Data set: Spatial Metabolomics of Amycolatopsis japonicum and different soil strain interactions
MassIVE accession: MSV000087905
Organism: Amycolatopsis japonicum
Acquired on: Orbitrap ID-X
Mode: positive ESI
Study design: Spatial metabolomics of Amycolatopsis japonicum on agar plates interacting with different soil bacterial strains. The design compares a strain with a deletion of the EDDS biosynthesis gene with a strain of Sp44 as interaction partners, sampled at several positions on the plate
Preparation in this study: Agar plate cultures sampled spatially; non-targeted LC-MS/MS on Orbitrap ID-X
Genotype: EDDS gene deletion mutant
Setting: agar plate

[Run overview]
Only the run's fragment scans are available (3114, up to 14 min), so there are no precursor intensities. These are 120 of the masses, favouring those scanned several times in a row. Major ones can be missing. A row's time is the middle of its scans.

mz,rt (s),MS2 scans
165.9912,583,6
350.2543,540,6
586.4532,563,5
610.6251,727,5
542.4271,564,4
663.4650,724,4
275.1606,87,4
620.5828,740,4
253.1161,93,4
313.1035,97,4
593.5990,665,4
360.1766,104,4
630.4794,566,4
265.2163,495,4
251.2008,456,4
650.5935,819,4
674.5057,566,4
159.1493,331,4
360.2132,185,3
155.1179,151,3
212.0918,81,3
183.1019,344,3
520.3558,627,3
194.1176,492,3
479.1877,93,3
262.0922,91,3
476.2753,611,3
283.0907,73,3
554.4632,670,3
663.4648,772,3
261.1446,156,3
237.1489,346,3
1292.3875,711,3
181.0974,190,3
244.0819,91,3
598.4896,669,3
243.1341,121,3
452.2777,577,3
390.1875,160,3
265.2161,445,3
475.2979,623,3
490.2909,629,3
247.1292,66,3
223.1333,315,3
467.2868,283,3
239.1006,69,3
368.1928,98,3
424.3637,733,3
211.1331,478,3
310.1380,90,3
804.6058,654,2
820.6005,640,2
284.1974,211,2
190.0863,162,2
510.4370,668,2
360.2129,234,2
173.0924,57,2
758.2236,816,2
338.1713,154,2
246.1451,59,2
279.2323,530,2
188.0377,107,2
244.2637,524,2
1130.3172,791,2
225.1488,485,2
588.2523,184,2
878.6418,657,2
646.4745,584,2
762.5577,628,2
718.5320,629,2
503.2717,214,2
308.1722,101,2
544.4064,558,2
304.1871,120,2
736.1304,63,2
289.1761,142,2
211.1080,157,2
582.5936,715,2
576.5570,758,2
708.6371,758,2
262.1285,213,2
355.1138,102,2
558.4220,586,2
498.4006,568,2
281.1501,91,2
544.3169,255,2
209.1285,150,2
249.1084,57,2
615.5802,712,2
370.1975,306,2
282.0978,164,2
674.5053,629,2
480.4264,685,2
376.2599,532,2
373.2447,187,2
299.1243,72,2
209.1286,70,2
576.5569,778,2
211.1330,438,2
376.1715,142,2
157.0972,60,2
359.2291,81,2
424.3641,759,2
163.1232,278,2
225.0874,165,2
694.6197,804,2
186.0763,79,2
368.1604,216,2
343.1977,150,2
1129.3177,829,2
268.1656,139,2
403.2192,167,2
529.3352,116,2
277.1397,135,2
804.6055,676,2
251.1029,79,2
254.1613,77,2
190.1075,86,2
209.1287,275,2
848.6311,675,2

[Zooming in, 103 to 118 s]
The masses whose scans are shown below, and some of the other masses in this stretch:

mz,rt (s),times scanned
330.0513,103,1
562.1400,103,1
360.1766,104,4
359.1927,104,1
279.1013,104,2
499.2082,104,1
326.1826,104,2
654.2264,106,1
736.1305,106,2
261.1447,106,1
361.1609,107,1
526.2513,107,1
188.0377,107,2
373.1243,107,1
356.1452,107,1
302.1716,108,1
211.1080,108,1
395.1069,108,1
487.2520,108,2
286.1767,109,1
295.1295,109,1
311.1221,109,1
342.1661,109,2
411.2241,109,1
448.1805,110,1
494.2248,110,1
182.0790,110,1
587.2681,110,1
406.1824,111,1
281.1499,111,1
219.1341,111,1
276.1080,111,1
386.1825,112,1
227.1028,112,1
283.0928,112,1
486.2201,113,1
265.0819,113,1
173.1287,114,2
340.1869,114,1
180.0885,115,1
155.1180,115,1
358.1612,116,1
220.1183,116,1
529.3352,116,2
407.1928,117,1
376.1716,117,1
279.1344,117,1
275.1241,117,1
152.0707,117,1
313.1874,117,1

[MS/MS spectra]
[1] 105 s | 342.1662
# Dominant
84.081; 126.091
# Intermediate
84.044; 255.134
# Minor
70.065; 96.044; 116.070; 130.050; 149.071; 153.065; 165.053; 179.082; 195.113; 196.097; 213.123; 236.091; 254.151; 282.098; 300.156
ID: Ion formula probably C15H24N3O6+. (p = 0.65).
Peak formulas, by exact mass: 70.065 = C4H8N+ | 84.044 = C4H6NO+ | 84.081 = C5H10N+ | 126.091 = C7H12NO+ | 130.050 = C5H8NO3+ | 179.082 = C9H11N2O2+ loss of C6H13NO4 | 195.113 = C10H15N2O2+ loss of C5H9NO4 | 255.134 = C12H19N2O4+ loss of C3H5NO2

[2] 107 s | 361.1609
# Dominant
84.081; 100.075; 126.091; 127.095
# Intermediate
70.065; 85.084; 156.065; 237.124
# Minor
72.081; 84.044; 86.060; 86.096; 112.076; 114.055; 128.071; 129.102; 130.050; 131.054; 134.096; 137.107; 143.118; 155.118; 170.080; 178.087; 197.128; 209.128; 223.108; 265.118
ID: Ion formula probably C15H25N2O8+. (p = 0.52).
Peak formulas, by exact mass: 70.065 = C4H8N+ | 72.081 = C4H10N+ | 84.044 = C4H6NO+ | 84.081 = C5H10N+ | 86.060 = C4H8NO+ | 86.096 = C5H12N+ | 100.075 = C5H10NO+ | 112.076 = C6H10NO+ | 114.055 = C5H8NO2+ | 126.091 = C7H12NO+ | 128.071 = C6H10NO2+ | 130.050 = C5H8NO3+ | 134.096 = C9H12N+ | 137.107 = C8H13N2+ | 143.118 = C7H15N2O+ | 155.118 = C8H15N2O+ | 156.065 = C7H10NO3+ | 170.080 = C8H12NO3+ loss of C7H13NO5 | 197.128 = C10H17N2O2+ loss of C5H8O6 | 209.128 = C11H17N2O2+ loss of C4H8O6 | 223.108 = C11H15N2O3+ loss of C4H10O5 | 237.124 = C12H17N2O3+ loss of C3H8O5 | 265.118 = C13H17N2O4+

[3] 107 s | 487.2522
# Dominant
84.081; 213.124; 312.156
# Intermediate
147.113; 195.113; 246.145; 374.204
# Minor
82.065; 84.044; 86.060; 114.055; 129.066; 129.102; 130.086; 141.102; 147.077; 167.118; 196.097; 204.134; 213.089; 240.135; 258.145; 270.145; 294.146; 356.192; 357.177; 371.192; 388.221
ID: C20H35N6O8+; most likely C20H34N6O8 as [M+H]+. No structure assigned. (p = 0.99). Class: Carboxylic acids and derivatives.
Peak formulas, by exact mass: 84.044 = C4H6NO+ | 84.081 = C5H10N+ | 114.055 = C5H8NO2+ | 129.102 = C6H13N2O+ | 130.086 = C6H12NO2+ | 141.102 = C7H13N2O+ | 147.113 = C6H15N2O2+ | 167.118 = C9H15N2O+ | 195.113 = C10H15N2O2+ | 213.124 = C10H17N2O3+ | 246.145 = C10H20N3O4+ | 258.145 = C11H20N3O4+ | 270.145 = C12H20N3O4+ | 312.156 = C16H24O6+• | 356.192 = C15H26N5O5+ loss of C5H9NO3 | 357.177 = C15H25N4O6+ loss of C5H10N2O2

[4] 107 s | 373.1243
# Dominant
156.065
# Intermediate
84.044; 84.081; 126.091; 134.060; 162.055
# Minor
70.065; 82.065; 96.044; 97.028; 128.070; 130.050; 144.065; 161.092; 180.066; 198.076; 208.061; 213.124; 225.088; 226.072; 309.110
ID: Ion formula probably C15H21N2O9+. (p = 0.51).
Peak formulas, by exact mass: 84.044 = C4H6NO+ | 84.081 = C5H10N+ | 126.091 = C7H12NO+ | 128.070 = C6H10NO2+ | 130.050 = C5H8NO3+ | 134.060 = C8H8NO+ | 156.065 = C7H10NO3+ | 161.092 = C6H13N2O3+ | 162.055 = C9H8NO2+ | 180.066 = C9H10NO3+ loss of C6H11NO6 | 208.061 = C10H10NO4+ loss of C5H11NO5 | 226.072 = C10H12NO5+ loss of C5H9NO4

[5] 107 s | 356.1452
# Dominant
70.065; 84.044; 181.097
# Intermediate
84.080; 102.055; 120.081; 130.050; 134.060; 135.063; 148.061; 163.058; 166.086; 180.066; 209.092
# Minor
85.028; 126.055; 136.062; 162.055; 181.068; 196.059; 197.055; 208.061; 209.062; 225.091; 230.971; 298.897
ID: C15H22N3O7+; most likely C15H21N3O7 as [M+H]+. No structure assigned. (p = 0.84).
Peak formulas, by exact mass: 70.065 = C4H8N+ | 84.044 = C4H6NO+ | 84.080 = C5H10N+ | 85.028 = C4H5O2+ | 102.055 = C4H8NO2+ | 120.081 = C8H10N+ | 126.055 = C6H8NO2+ | 130.050 = C5H8NO3+ | 134.060 = C8H8NO+ | 148.061 = C5H10NO4+ | 162.055 = C9H8NO2+ loss of C6H14N2O5 | 166.086 = C9H12NO2+ loss of C6H10N2O5 | 180.066 = C9H10NO3+ loss of C6H12N2O4 | 181.097 = C9H13N2O2+ loss of C6H9NO5 | 197.055 = C8H9N2O4+ loss of C7H13NO3 | 208.061 = C10H10NO4+ loss of C5H12N2O3 | 209.092 = C10H13N2O3+ loss of C5H9NO4
Candidates for C15H21N3O7 [M+H]+, with the chance of each: O=C(O)CCC(NC(=O)C1CCCN1C(=O)C1CCC(=O)N1)C(=O)O (in silico): 11% | other: 89%

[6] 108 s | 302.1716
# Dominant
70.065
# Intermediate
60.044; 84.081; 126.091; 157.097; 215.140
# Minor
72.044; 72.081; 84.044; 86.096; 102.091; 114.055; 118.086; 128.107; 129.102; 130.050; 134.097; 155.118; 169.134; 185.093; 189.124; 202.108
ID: Likely Ser-Pro-Val, CC(C)C(NC(=O)C1CCCN1C(=O)C(N)CO)C(=O)O or a close isomer (C13H23N3O5, [M+H]+). (p = 0.71). Class: Carboxylic acids and derivatives.
Peak formulas, by exact mass: 60.044 = C2H6NO+ | 70.065 = C4H8N+ | 72.081 = C4H10N+ | 84.081 = C5H10N+ | 86.096 = C5H12N+ | 126.091 = C7H12NO+ loss of C6H12N2O4 | 155.118 = C8H15N2O+ loss of C5H9NO4 | 157.097 = C7H13N2O2+ loss of C6H11NO3 | 185.093 = C8H13N2O3+ loss of C5H11NO2 | 189.124 = C8H17N2O3+ loss of C5H7NO2 | 215.140 = C10H19N2O3+ loss of C3H5NO2

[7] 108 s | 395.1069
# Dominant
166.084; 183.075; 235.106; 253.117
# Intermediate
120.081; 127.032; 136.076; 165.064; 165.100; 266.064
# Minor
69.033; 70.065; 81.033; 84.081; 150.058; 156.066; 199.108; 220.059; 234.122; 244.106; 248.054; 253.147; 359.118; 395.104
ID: Ion formula probably C15H20N2NaO9+. This ion alone may not settle the call. (p = 0.72).
Peak formulas, by exact mass: 69.033 = C4H5O+ | 70.065 = C4H8N+ | 84.081 = C5H10N+ | 120.081 = C8H10N+ | 136.076 = C8H10NO+ | 165.064 = C6H10N2NaO2+ | 165.100 = C7H14N2NaO+ | 166.084 = C7H13NNaO2+ | 183.075 = C6H12N2NaO3+ | 220.059 = C9H11NNaO4+ loss of C6H9NO5 | 235.106 = C10H16N2NaO3+ loss of C5H4O6 | 248.054 = C12H10NO5+ | 395.104 = C15H20N2NaO9+ (precursor)

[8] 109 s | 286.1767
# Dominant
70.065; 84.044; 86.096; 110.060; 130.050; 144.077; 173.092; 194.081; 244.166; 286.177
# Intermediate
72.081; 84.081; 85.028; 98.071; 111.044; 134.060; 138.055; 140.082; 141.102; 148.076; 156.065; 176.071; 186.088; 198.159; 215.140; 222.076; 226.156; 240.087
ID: Ion formula probably C13H24N3O4+. (p = 0.60).
Peak formulas, by exact mass: 70.065 = C4H8N+ | 72.081 = C4H10N+ | 84.044 = C4H6NO+ | 84.081 = C5H10N+ | 85.028 = C4H5O2+ | 86.096 = C5H12N+ | 98.071 = C4H8N3+ loss of C9H16O4 | 110.060 = C6H8NO+ loss of C7H16N2O3 | 111.044 = C6H7O2+ loss of C7H17N3O2 | 130.050 = C5H8NO3+ loss of C8H16N2O | 134.060 = C8H8NO+ | 138.055 = C7H8NO2+ loss of C6H16N2O2 | 140.082 = C6H10N3O+ loss of C7H14O3 | 141.102 = C7H13N2O+ loss of C6H11NO3 | 144.077 = C5H10N3O2+ loss of C8H14O2 | 148.076 = C9H10NO+ | 156.065 = C7H10NO3+ loss of C6H14N2O | 173.092 = C7H13N2O3+ loss of C6H11NO | 176.071 = C10H10NO2+ | 186.088 = C7H12N3O3+ loss of C6H12O | 194.081 = C10H12NO3+ | 198.159 = C10H20N3O+ loss of C3H4O3 | 215.140 = C10H19N2O3+ loss of C3H5NO | 226.156 = C11H20N3O2+ loss of C2H4O2 | 244.166 = C11H22N3O3+ loss of C2H2O | 286.177 = C13H24N3O4+ (precursor)
Candidates for C13H23N3O4 [M+H]+, with the chance of each: Leu-Pro-Gly, CC(C)CC(N)C(=O)N1CCCC1C(=O)NCC(=O)O: 20% | Ile-Pro-Gly, CCC(C)C(N)C(=O)N1CCCC1C(=O)NCC(=O)O: 6% | other: 74%

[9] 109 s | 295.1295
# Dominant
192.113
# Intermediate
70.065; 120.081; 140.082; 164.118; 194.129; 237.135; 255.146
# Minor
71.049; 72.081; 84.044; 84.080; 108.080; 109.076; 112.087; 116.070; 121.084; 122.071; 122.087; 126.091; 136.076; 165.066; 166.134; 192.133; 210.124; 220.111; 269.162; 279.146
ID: Low-mass fragments fit 164.118 C9H14N3+, 140.082 C6H10N3O+, 120.081 C8H10N+, 84.080 C5H10N+, 70.065 C4H8N+. Often a marker: 120.081 (phenylalanine immonium), 70.065 (proline immonium); isomers are possible.

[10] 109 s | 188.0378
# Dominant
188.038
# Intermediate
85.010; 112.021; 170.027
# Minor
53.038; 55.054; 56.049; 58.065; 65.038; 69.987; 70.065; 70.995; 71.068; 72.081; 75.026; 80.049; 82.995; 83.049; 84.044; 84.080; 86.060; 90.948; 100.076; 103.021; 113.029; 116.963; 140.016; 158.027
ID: C7H10NO3S+; most likely C7H9NO3S as [M+H]+. No structure assigned. (p = 0.96). Class: Azoles.
Peak formulas, by exact mass: 53.038 = C4H5+ loss of C3H5NO3S | 55.054 = C4H7+ loss of C3H3NO3S | 56.049 = C3H6N+ loss of C4H4O3S | 58.065 = C3H8N+ loss of C4H2O3S | 65.038 = C5H5+ loss of C2H5NO3S | 70.065 = C4H8N+ loss of C3H2O3S | 70.995 = C3H3S+ loss of C4H7NO3 | 72.081 = C4H10N+ loss of C3O3S | 75.026 = C3H7S+ loss of C4H3NO3 | 80.049 = C5H6N+ loss of C2H4O3S | 82.995 = C4H3S+ loss of C3H7NO3 | 83.049 = C5H7O+ loss of C2H3NO2S | 84.044 = C4H6NO+ loss of C3H4O2S | 84.080 = C5H10N+ loss of C2O3S | 85.010 = C4H5S+ loss of C3H5NO3 | 86.060 = C4H8NO+ loss of C3H2O2S | 100.076 = C5H10NO+ loss of C2O2S | 103.021 = C4H7OS+ loss of C3H3NO2 | 112.021 = C5H6NS+ loss of C2H4O3 | 116.963 = C3HO3S+ loss of C4H9N | 140.016 = C6H6NOS+ loss of CH4O2 | 158.027 = C6H8NO2S+ loss of CH2O | 170.027 = C7H8NO2S+ loss of H2O | 188.038 = C7H10NO3S+ (precursor)
Candidates for C7H9NO3S [M+H]+, with the chance of each: 5-(2-hydroxyethyl)-4-methyl-1,3-thiazole-2-carboxylic acid, Cc1nc(C(=O)O)sc1CCO: 19% | other: 81%

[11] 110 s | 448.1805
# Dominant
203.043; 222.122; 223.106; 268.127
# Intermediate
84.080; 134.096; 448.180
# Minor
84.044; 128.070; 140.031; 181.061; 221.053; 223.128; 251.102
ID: Ion formula probably C18H27N5NaO7+. This ion alone may not settle the call. (p = 0.51).
Peak formulas, by exact mass: 84.044 = C4H6NO+ | 84.080 = C5H10N+ | 128.070 = C6H10NO2+ | 134.096 = C9H12N+ | 140.031 = C4H7NNaO3+ | 181.061 = C8H9N2O3+ | 203.043 = C8H8N2NaO3+ | 221.053 = C8H10N2NaO4+ | 222.122 = C9H17N3NaO2+ | 223.106 = C9H16N2NaO3+ | 223.128 = C8H19N2O5+ | 251.102 = C12H15N2O4+ loss of C6H12N3NaO3 | 268.127 = C10H19N3NaO4+ loss of C8H8N2O3 | 448.180 = C18H27N5NaO7+ (precursor)

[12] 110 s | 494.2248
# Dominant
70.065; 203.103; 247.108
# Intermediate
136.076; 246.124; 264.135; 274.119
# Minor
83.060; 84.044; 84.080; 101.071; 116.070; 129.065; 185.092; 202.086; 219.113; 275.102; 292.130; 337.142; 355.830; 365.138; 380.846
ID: C22H32N5O8+; most likely C22H31N5O8 as [M+H]+. No structure assigned. (p = 1.00). Class: Polypeptides.
Peak formulas, by exact mass: 70.065 = C4H8N+ | 136.076 = C8H10NO+ | 202.086 = C12H12NO2+ | 203.103 = C8H15N2O4+ | 219.113 = C12H15N2O2+ | 246.124 = C13H16N3O2+ | 247.108 = C13H15N2O3+ | 264.135 = C13H18N3O3+ | 274.119 = C14H16N3O3+
Candidates for C22H31N5O8 [M+H]+, with the chance of each: NC(=O)CCC(N)C(=O)NC(Cc1ccc(O)cc1)C(=O)N1CCCC1C(=O)NC(CO)C(=O)O (in silico): 22% | other: 78%

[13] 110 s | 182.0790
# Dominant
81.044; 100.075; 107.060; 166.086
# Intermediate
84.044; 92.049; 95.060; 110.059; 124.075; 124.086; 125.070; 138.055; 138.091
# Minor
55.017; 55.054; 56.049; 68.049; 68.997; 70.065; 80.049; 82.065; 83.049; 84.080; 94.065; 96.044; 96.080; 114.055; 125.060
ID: C7H13NNaO3+; most likely C7H13NO3 as [M+Na]+. No structure assigned. Much of the strong signal is not assigned to this ion.

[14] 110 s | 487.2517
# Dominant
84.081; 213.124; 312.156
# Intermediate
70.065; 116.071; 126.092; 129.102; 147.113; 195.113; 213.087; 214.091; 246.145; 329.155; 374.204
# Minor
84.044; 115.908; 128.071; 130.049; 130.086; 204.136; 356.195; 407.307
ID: C20H35N6O8+; most likely C20H34N6O8 as [M+H]+. No structure assigned. (p = 0.95). Class: Carboxylic acids and derivatives.
Peak formulas, by exact mass: 70.065 = C4H8N+ | 84.044 = C4H6NO+ | 84.081 = C5H10N+ | 116.071 = C5H10NO2+ | 126.092 = C7H12NO+ | 128.071 = C6H10NO2+ | 129.102 = C6H13N2O+ | 130.049 = C5H8NO3+ | 130.086 = C6H12NO2+ | 147.113 = C6H15N2O2+ | 195.113 = C10H15N2O2+ | 213.087 = C9H13N2O4+ | 213.124 = C10H17N2O3+ | 246.145 = C10H20N3O4+ | 312.156 = C16H24O6+• | 374.204 = C15H28N5O6+ loss of C5H7NO2

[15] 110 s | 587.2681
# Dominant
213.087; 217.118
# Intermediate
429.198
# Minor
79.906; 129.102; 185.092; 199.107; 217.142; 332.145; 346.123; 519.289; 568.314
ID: C24H39N6O11+; most likely C24H38N6O11 as [M+H]+. No structure assigned. (p = 0.89). Class: Polypeptides. A better scan would help confirm this.
Peak formulas, by exact mass: 185.092 = C8H13N2O3+ | 199.107 = C9H15N2O3+ | 213.087 = C9H13N2O4+ | 217.118 = C9H17N2O4+ | 332.145 = C13H22N3O7+ | 429.198 = C18H29N4O8+ loss of C6H10N2O3
Candidates for C24H38N6O11 [M+H]+, with the chance of each: CC(C)C(N)C(=O)NC(CCC(=O)O)C(=O)NC(CC(=O)O)C(=O)N1CCCC1C(=O)NC(CCC(N)=O)C(=O)O (in silico): 11% | other: 89%

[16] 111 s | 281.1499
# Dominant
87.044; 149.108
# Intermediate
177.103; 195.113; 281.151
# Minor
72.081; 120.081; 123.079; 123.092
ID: [M+H]+ of C14H20N2O4; a weak lead is Val-Tyr, CC(C)C(N)C(=O)NC(Cc1ccc(O)cc1)C(=O)O or something close to it. (p = 0.51). Class: Carboxylic acids and derivatives. A better scan would help confirm this.
Peak formulas, by exact mass: 72.081 = C4H10N+ | 87.044 = C4H7O2+ loss of C10H14N2O2 | 123.092 = C7H11N2+ loss of C7H10O4 | 149.108 = C9H13N2+ loss of C5H8O4 | 177.103 = C10H13N2O+ loss of C4H8O3 | 195.113 = C10H15N2O2+ loss of C4H6O2 | 281.151 = C14H21N2O4+ (precursor)

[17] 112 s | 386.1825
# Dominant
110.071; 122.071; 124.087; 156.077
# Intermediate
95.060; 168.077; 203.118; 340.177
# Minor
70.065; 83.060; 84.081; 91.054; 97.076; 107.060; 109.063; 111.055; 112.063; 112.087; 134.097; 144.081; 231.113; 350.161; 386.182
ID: Ion formula probably C19H24N5O4+. (p = 0.83).
Peak formulas, by exact mass: 83.060 = C4H7N2+ | 95.060 = C5H7N2+ | 107.060 = C6H7N2+ | 110.071 = C5H8N3+ | 122.071 = C6H8N3+ | 124.087 = C6H10N3+ | 134.097 = C9H12N+ | 156.077 = C6H10N3O2+ | 168.077 = C7H10N3O2+ | 203.118 = C12H15N2O+ loss of C7H9N3O3 | 231.113 = C13H15N2O2+ loss of C6H9N3O2 | 340.177 = C18H22N5O2+ loss of CH2O2 | 386.182 = C19H24N5O4+ (precursor)

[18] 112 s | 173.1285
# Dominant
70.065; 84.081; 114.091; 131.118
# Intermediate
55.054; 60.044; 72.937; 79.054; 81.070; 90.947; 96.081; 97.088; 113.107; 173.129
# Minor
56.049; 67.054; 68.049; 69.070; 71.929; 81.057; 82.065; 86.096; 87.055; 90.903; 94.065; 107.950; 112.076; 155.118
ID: C8H17N2O2+; most likely C8H16N2O2 as [M+H]+. No structure assigned. (p = 0.96).
Peak formulas, by exact mass: 55.054 = C4H7+ loss of C4H10N2O2 | 56.049 = C3H6N+ loss of C5H11NO2 | 60.044 = C2H6NO+ loss of C6H11NO | 68.049 = C4H6N+ loss of C4H11NO2 | 69.070 = C5H9+ loss of C3H8N2O2 | 70.065 = C4H8N+ loss of C4H9NO2 | 79.054 = C6H7+ | 81.070 = C6H9+ loss of C2H8N2O2 | 82.065 = C5H8N+ loss of C3H9NO2 | 84.081 = C5H10N+ loss of C3H7NO2 | 86.096 = C5H12N+ loss of C3H5NO2 | 87.055 = C3H7N2O+ loss of C5H10O | 96.081 = C6H10N+ loss of C2H7NO2 | 113.107 = C6H13N2+ loss of C2H4O2 | 114.091 = C6H12NO+ loss of C2H5NO | 131.118 = C6H15N2O+ loss of C2H2O | 155.118 = C8H15N2O+ loss of H2O | 173.129 = C8H17N2O2+ (precursor)

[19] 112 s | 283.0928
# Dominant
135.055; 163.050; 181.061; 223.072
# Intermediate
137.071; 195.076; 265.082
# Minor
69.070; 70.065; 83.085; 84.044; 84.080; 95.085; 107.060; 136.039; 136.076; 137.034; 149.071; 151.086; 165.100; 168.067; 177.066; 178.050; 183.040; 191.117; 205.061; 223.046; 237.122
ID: C12H15N2O6+; most likely C12H14N2O6 as [M+H]+. No structure assigned. (p = 0.96). Class: Carboxylic acids and derivatives.
Peak formulas, by exact mass: 107.060 = C6H7N2+ loss of C6H8O6 | 135.055 = C7H7N2O+ loss of C5H8O5 | 137.071 = C7H9N2O+ loss of C5H6O5 | 163.050 = C8H7N2O2+ loss of C4H8O4 | 177.066 = C9H9N2O2+ loss of C3H6O4 | 181.061 = C8H9N2O3+ loss of C4H6O3 | 183.040 = C7H7N2O4+ loss of C5H8O2 | 195.076 = C9H11N2O3+ loss of C3H4O3 | 205.061 = C10H9N2O3+ loss of C2H6O3 | 223.072 = C10H11N2O4+ loss of C2H4O2 | 265.082 = C12H13N2O5+ loss of H2O

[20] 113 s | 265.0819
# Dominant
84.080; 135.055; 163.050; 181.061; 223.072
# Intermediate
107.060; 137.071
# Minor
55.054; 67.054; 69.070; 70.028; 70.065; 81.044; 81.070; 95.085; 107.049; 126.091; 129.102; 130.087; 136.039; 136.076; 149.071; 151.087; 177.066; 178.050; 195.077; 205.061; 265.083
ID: Elutes with scan 19, and the two masses fit one molecule, C12H14N2O6, as [M+H]+ there and [M+H-H2O]+ here. That would make the ion C12H13N2O5+.
Peak formulas, by exact mass: 69.070 = C5H9+ loss of C7H4N2O5 | 70.028 = C3H4NO+ loss of C9H9NO4 | 81.070 = C6H9+ loss of C6H4N2O5 | 107.060 = C6H7N2+ loss of C6H6O5 | 135.055 = C7H7N2O+ loss of C5H6O4 | 137.071 = C7H9N2O+ loss of C5H4O4 | 149.071 = C8H9N2O+ loss of C4H4O4 | 163.050 = C8H7N2O2+ loss of C4H6O3 | 177.066 = C9H9N2O2+ loss of C3H4O3 | 181.061 = C8H9N2O3+ loss of C4H4O2 | 195.077 = C9H11N2O3+ loss of C3H2O2 | 205.061 = C10H9N2O3+ loss of C2H4O2 | 223.072 = C10H11N2O4+ loss of C2H2O | 265.083 = C12H13N2O5+ (precursor)

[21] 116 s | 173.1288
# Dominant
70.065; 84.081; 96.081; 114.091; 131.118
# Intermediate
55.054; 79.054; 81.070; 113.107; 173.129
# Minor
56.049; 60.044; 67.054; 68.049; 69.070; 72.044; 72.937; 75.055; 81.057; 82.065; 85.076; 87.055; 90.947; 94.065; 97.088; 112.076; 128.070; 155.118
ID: C8H17N2O2+; most likely C8H16N2O2 as [M+H]+. No structure assigned. (p = 0.96).
Peak formulas, by exact mass: 55.054 = C4H7+ loss of C4H10N2O2 | 56.049 = C3H6N+ loss of C5H11NO2 | 60.044 = C2H6NO+ loss of C6H11NO | 69.070 = C5H9+ loss of C3H8N2O2 | 70.065 = C4H8N+ loss of C4H9NO2 | 79.054 = C6H7+ | 81.070 = C6H9+ loss of C2H8N2O2 | 82.065 = C5H8N+ loss of C3H9NO2 | 84.081 = C5H10N+ loss of C3H7NO2 | 87.055 = C3H7N2O+ loss of C5H10O | 96.081 = C6H10N+ loss of C2H7NO2 | 113.107 = C6H13N2+ loss of C2H4O2 | 114.091 = C6H12NO+ loss of C2H5NO | 128.070 = C6H10NO2+ loss of C2H7N | 131.118 = C6H15N2O+ loss of C2H2O | 155.118 = C8H15N2O+ loss of H2O | 173.129 = C8H17N2O2+ (precursor)

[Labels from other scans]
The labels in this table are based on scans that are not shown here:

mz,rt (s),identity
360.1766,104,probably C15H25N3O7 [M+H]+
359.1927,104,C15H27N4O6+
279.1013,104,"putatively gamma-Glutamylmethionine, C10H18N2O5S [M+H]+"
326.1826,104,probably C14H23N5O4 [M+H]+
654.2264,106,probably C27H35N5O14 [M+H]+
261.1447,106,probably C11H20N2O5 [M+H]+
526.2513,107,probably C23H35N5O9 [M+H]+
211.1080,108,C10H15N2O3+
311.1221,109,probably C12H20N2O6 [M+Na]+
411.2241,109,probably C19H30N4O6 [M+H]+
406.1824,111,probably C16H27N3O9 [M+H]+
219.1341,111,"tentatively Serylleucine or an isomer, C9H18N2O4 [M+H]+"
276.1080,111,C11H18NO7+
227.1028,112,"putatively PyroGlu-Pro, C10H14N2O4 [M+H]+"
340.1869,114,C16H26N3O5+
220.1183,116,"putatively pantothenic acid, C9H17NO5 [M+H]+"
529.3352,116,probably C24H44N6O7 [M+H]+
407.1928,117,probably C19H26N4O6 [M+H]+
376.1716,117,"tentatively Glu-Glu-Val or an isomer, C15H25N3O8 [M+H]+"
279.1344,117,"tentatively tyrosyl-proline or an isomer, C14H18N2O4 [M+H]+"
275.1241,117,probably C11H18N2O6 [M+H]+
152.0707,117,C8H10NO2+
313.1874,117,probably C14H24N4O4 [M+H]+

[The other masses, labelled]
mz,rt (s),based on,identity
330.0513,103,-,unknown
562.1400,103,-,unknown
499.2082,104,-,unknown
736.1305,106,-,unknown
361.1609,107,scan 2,tentatively C15H25N2O8+
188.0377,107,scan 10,probably C7H9NO3S [M+H]+
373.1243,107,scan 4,tentatively C15H21N2O9+
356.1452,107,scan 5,probably C15H21N3O7 [M+H]+
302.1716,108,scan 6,"likely Ser-Pro-Val or an isomer, C13H23N3O5 [M+H]+"
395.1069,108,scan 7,tentatively C15H20N2NaO9+
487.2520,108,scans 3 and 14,probably C20H34N6O8 [M+H]+
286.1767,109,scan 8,tentatively C13H24N3O4+
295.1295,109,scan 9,unknown
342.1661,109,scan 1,tentatively C15H24N3O6+
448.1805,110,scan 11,tentatively C18H27N5NaO7+
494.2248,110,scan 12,probably C22H31N5O8 [M+H]+
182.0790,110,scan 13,probably C7H13NO3 [M+Na]+ (the spectrum may be mixed)
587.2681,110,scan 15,probably C24H38N6O11 [M+H]+
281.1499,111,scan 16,"tentatively Val-Tyr or an isomer, C14H20N2O4 [M+H]+"
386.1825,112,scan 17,tentatively C19H24N5O4+
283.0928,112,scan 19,probably C12H14N2O6 [M+H]+
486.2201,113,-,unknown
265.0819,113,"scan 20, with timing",probably [M+H-H2O]+ of the molecule that gives 283.0928 (C12H14N2O6)
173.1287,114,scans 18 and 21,probably C8H16N2O2 [M+H]+
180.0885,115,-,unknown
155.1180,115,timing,probably [M+H-H2O]+ of the molecule that gives 173.1287 (C8H16N2O2)
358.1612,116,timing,probably [M+H-H2O]+ of the molecule that gives 376.1716 (tentatively Glu-Glu-Val or an isomer)

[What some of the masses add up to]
- At 112 s, 2 masses probably come from one molecule, C12H14N2O6: 283.0928 [M+H]+ and 265.0819 [M+H-H2O]+.
- At 114 s, 2 masses probably come from one molecule, C8H16N2O2: 173.1287 [M+H]+ and 155.1180 [M+H-H2O]+.
- At 117 s, 2 masses probably come from one molecule, tentatively Glu-Glu-Val or an isomer (C15H25N3O8): 376.1716 [M+H]+ and 358.1612 [M+H-H2O]+.